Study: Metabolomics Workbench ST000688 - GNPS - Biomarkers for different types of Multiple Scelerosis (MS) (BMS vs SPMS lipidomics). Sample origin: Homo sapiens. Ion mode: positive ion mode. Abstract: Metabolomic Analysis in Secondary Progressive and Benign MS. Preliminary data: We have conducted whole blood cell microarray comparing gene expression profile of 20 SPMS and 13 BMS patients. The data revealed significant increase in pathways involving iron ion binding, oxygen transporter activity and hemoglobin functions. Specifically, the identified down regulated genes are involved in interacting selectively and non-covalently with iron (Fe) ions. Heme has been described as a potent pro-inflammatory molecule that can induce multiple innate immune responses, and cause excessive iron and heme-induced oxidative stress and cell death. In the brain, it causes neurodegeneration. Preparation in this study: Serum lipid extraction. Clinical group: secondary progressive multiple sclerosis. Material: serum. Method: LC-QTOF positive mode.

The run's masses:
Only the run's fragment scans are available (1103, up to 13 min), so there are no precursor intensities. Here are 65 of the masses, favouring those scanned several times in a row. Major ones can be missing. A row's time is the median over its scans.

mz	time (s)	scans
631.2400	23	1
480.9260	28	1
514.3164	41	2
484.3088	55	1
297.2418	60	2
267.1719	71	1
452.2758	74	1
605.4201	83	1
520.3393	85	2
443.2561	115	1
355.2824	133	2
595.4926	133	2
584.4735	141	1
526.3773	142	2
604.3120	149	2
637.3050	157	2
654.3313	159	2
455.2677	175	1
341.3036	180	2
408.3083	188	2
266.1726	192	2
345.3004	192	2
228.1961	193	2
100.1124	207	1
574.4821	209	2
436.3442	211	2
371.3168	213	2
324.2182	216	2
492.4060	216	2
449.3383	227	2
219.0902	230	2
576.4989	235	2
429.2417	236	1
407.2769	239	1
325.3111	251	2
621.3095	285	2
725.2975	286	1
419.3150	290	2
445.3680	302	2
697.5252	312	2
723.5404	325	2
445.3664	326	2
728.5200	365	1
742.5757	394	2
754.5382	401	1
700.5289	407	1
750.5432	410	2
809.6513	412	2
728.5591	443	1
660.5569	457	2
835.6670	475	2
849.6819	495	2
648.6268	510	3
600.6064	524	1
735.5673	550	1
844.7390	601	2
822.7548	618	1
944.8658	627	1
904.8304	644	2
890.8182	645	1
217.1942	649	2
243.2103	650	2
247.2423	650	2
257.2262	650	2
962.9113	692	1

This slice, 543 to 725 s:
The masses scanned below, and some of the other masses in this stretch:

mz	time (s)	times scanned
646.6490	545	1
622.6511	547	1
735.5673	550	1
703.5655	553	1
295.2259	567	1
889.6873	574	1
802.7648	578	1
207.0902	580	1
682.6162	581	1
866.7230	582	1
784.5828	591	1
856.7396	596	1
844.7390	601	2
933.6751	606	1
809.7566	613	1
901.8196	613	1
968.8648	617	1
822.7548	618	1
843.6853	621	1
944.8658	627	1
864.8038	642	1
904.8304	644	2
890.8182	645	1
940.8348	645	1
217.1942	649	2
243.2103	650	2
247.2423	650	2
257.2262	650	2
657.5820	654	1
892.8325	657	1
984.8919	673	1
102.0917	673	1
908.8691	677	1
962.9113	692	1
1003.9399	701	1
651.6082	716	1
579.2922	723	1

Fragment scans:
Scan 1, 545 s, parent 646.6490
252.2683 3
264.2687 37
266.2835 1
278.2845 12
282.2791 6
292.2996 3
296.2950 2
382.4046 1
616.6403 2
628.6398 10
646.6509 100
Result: Composition C43H84NO2+; not identified further. (p = 0.99). Class: Sphingolipids.
Peaks:
  252.2683 = C17H34N+
  264.2687 = C18H34N+
  278.2845 = C19H36N+
  282.2791 = C18H36NO+
  292.2996 = C20H38N+
  296.2950 = C19H38NO+
  616.6403 = C42H82NO+
  628.6398 = C43H82NO+
  646.6509 = C43H84NO2+ (precursor)

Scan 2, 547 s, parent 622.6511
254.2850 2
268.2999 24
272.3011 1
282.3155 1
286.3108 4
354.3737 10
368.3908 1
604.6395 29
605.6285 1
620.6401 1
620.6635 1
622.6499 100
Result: Likely formula C41H83NO2 ([M+H]+, ion C41H84NO2+). (p = 0.98). Class: Fatty Acyls.
Peaks:
  254.2850 = C17H36N+
  268.2999 = C18H38N+
  286.3108 = C18H40NO+
  354.3737 = C23H48NO+
  604.6395 = C41H82NO+
  622.6499 = C41H84NO2+ (precursor)
Chance of each structure for C41H83NO2 [M+H]+:
  0.19 CCCCCCCCCCCCCCCCCCCCCCC(=O)NC(C)C(O)CCCCCCCCCCCCCCC (in silico)
  0.81 none of these

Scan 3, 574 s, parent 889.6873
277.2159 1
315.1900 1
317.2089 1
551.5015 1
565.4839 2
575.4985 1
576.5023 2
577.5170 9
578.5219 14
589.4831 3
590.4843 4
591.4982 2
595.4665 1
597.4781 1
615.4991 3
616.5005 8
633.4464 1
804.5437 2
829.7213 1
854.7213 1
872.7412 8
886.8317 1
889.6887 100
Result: Tentative composition C55H94NaO7+.
Peaks:
  277.2159 = C18H29O2+
  565.4839 = C35H65O5+
  575.4985 = C35H68NaO4+
  595.4665 = C37H64NaO4+
  633.4464 = C39H62NaO5+
  889.6887 = C55H94NaO7+ (precursor)

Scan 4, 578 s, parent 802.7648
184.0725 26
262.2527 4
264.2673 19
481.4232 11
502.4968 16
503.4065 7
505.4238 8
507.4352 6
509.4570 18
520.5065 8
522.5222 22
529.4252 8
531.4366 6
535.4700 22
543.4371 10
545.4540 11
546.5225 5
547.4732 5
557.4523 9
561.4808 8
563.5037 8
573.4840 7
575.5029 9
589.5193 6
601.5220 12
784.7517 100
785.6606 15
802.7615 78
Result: Likely formula C52H99NO4 ([M+H]+, ion C52H100NO4+). (p = 0.83).
Peaks:
  262.2527 = C18H32N+
  264.2673 = C18H34N+
  481.4232 = C30H57O4+
  502.4968 = C34H64NO+
  505.4238 = C32H57O4+
  509.4570 = C32H61O4+
  520.5065 = C34H66NO2+
  522.5222 = C34H68NO2+
  535.4700 = C34H63O4+
  546.5225 = C36H68NO2+
  547.4732 = C35H63O4+
  563.5037 = C36H67O4+
  575.5029 = C37H67O4+
  589.5193 = C38H69O4+
  784.7517 = C52H98NO3+
  802.7615 = C52H100NO4+ (precursor)
Chance of each structure for C52H99NO4 [M+H]+:
  0.52 CCCCCCCCC=CCCCCCCCC(=O)OCC(NC(=O)CCCCCCCCCCCCCCC)C(O)C=CCCCCCCCCCCCCC
  0.16 CCCCCCCCC=CCCCCCCCC(=O)NC(COC(=O)CCCCCCCCCCCCCCC)C(O)C=CCCCCCCCCCCCCC
  0.32 none of these

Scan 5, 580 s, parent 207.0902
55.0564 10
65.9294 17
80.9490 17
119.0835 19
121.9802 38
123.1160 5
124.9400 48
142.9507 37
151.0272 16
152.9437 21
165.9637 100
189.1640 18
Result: Reads as calcium adduct ion (CaC8H18NONa+). (p = 0.67)

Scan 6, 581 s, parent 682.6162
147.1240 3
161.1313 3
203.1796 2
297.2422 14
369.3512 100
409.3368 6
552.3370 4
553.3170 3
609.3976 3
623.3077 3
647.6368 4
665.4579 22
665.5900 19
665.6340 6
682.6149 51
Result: Tentative formulas, best first: C45H80NO3+, score 0.42; C42H84NO3S+, score 0.10. Precursor loses NH3 to 665.5900.

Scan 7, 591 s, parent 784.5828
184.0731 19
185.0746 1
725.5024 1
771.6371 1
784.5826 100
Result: Likely formula C44H82NO8P ([M+H]+, ion C44H83NO8P+). (p = 0.76). Class: Glycerophospholipids.
Peaks:
  184.0731 = C5H15NO4P+
  784.5826 = C44H83NO8P+ (precursor)

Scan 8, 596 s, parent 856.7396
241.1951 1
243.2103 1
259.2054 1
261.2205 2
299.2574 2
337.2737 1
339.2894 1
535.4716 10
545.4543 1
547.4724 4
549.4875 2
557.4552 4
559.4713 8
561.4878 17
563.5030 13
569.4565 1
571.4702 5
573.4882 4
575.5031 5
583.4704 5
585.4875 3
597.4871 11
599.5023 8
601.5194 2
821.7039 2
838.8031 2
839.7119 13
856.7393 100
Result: Level 3: TG 51:5 | C54H94O6 | [M+NH4]+. Sum composition; the individual chains are not resolved.
Peaks:
  241.1951 = C18H25+
  243.2103 = C18H27+
  259.2054 = C18H27O+
  261.2205 = C18H29O+
  299.2574 = C18H35O3+
  337.2737 = C21H37O3+
  339.2894 = C21H39O3+
  535.4716 = C34H63O4+
  545.4543 = C35H61O4+
  547.4724 = C35H63O4+
  549.4875 = C35H65O4+
  557.4552 = C36H61O4+
  559.4713 = C36H63O4+
  561.4878 = C36H65O4+
  563.5030 = C36H67O4+
  569.4565 = C37H61O4+
  571.4702 = C37H63O4+
  573.4882 = C37H65O4+
  575.5031 = C37H67O4+
  583.4704 = C38H63O4+
  585.4875 = C38H65O4+
  597.4871 = C39H65O4+
  599.5023 = C39H67O4+
  601.5194 = C39H69O4+
  821.7039 = C54H93O5+
  839.7119 = C54H95O6+
  856.7393 = C54H98NO6+ (precursor)

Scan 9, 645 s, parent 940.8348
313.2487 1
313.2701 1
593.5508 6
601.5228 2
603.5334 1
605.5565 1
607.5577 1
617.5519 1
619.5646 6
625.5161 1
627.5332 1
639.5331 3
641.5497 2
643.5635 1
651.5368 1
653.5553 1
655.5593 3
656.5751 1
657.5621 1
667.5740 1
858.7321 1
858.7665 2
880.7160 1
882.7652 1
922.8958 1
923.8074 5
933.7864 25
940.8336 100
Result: Level 3: TG 57:5 | C60H106O6 | [M+NH4]+. Sum composition; the individual chains are not resolved.
Peaks:
  593.5508 = C38H73O4+
  617.5519 = C40H73O4+
  619.5646 = C40H75O4+
  625.5161 = C41H69O4+
  627.5332 = C41H71O4+
  639.5331 = C42H71O4+
  641.5497 = C42H73O4+
  858.7665 = C58H100NO3+
  923.8074 = C60H107O6+
  940.8336 = C60H110NO6+ (precursor)

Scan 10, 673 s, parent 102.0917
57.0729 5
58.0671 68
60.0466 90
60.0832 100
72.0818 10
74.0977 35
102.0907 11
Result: Tentative composition C5H12NO+. Much of the strong signal is not assigned to this ion.

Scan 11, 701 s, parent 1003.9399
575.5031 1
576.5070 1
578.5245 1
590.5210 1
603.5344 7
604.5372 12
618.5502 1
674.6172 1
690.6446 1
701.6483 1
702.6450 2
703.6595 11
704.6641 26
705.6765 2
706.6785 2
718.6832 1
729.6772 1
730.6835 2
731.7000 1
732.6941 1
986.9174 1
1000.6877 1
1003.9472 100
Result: Tentative composition C64H124NO6+.

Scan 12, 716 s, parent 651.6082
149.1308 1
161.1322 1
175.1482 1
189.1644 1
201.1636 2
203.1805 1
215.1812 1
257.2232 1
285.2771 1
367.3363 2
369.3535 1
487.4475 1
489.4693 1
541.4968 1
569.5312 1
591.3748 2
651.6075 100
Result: Tentative composition C45H79O2+. (p = 0.82). Class: Steroids and steroid derivatives.
Peaks:
  161.1322 = C12H17+
  175.1482 = C13H19+
  189.1644 = C14H21+
  201.1636 = C15H21+
  285.2771 = C18H37O2+
  367.3363 = C27H43+
  369.3535 = C27H45+
  487.4475 = C33H59O2+
  541.4968 = C37H65O2+
  569.5312 = C39H69O2+
  651.6075 = C45H79O2+ (precursor)
Chance of each structure for C45H78O2 [M+H]+:
  0.44 CCCCCCCCCCCCCCCCCC(=O)OC1CCC2(C)C(=CCC3C2CCC2(C)C(C(C)CCC=C(C)C)CCC32)C1
  0.03 CC(C)CCCC(C)C1CCC2C3CC=C4CC(CCCCCCCCC=CCCCCCCCC(=O)O)CCC4(C)C3CCC12C
  0.03 CCCCCCCCC=CCCCCCCCC(=O)OCC(C)CCCC(C)C1CCC2C3CC=C4CCCCC4(C)C3CCC12C (in silico)
  0.50 none of these

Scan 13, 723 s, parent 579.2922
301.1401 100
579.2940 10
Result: Tentative composition C32H44NaO8+. This scan alone may not settle the call. (p = 0.70).
Peaks:
  301.1401 = C16H22NaO4+
  579.2940 = C32H44NaO8+ (precursor)

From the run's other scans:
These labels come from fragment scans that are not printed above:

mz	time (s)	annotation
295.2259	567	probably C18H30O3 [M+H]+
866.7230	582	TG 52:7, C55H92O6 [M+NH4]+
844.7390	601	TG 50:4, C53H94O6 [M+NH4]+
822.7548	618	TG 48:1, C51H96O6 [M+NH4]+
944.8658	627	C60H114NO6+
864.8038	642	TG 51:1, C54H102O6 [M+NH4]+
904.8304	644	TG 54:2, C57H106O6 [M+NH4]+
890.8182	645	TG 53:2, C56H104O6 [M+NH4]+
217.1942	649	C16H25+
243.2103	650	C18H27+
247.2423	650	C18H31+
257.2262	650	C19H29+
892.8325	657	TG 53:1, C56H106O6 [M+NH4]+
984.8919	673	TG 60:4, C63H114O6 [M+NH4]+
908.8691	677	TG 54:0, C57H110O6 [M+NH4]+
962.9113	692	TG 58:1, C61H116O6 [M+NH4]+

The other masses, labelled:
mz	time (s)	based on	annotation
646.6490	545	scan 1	C43H84NO2+
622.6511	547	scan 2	probably C41H83NO2 [M+H]+
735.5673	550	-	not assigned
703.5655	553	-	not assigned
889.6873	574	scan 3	tentatively C55H94NaO7+
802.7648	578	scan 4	probably C52H99NO4 [M+H]+
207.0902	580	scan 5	probably a calcium adduct ion
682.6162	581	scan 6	not assigned
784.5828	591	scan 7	probably C44H82NO8P [M+H]+
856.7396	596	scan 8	TG 51:5, C54H94O6 [M+NH4]+
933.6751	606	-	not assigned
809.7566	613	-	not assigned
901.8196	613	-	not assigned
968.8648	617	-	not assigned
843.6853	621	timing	probably [M+K]+ of the molecule that gives 822.7548 (TG 48:1)
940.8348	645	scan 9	TG 57:5, C60H106O6 [M+NH4]+
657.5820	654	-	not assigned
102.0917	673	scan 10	tentatively C5H12NO+ (the spectrum may be mixed)
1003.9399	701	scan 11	perhaps an isotope peak of C64H124NO6+
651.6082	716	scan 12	tentatively C45H79O2+
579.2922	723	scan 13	tentatively C32H44NaO8+

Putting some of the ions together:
- At 618 s, 2 masses probably come from one molecule, TG 48:1 (C51H96O6): 822.7548 [M+NH4]+ and 843.6853 [M+K]+.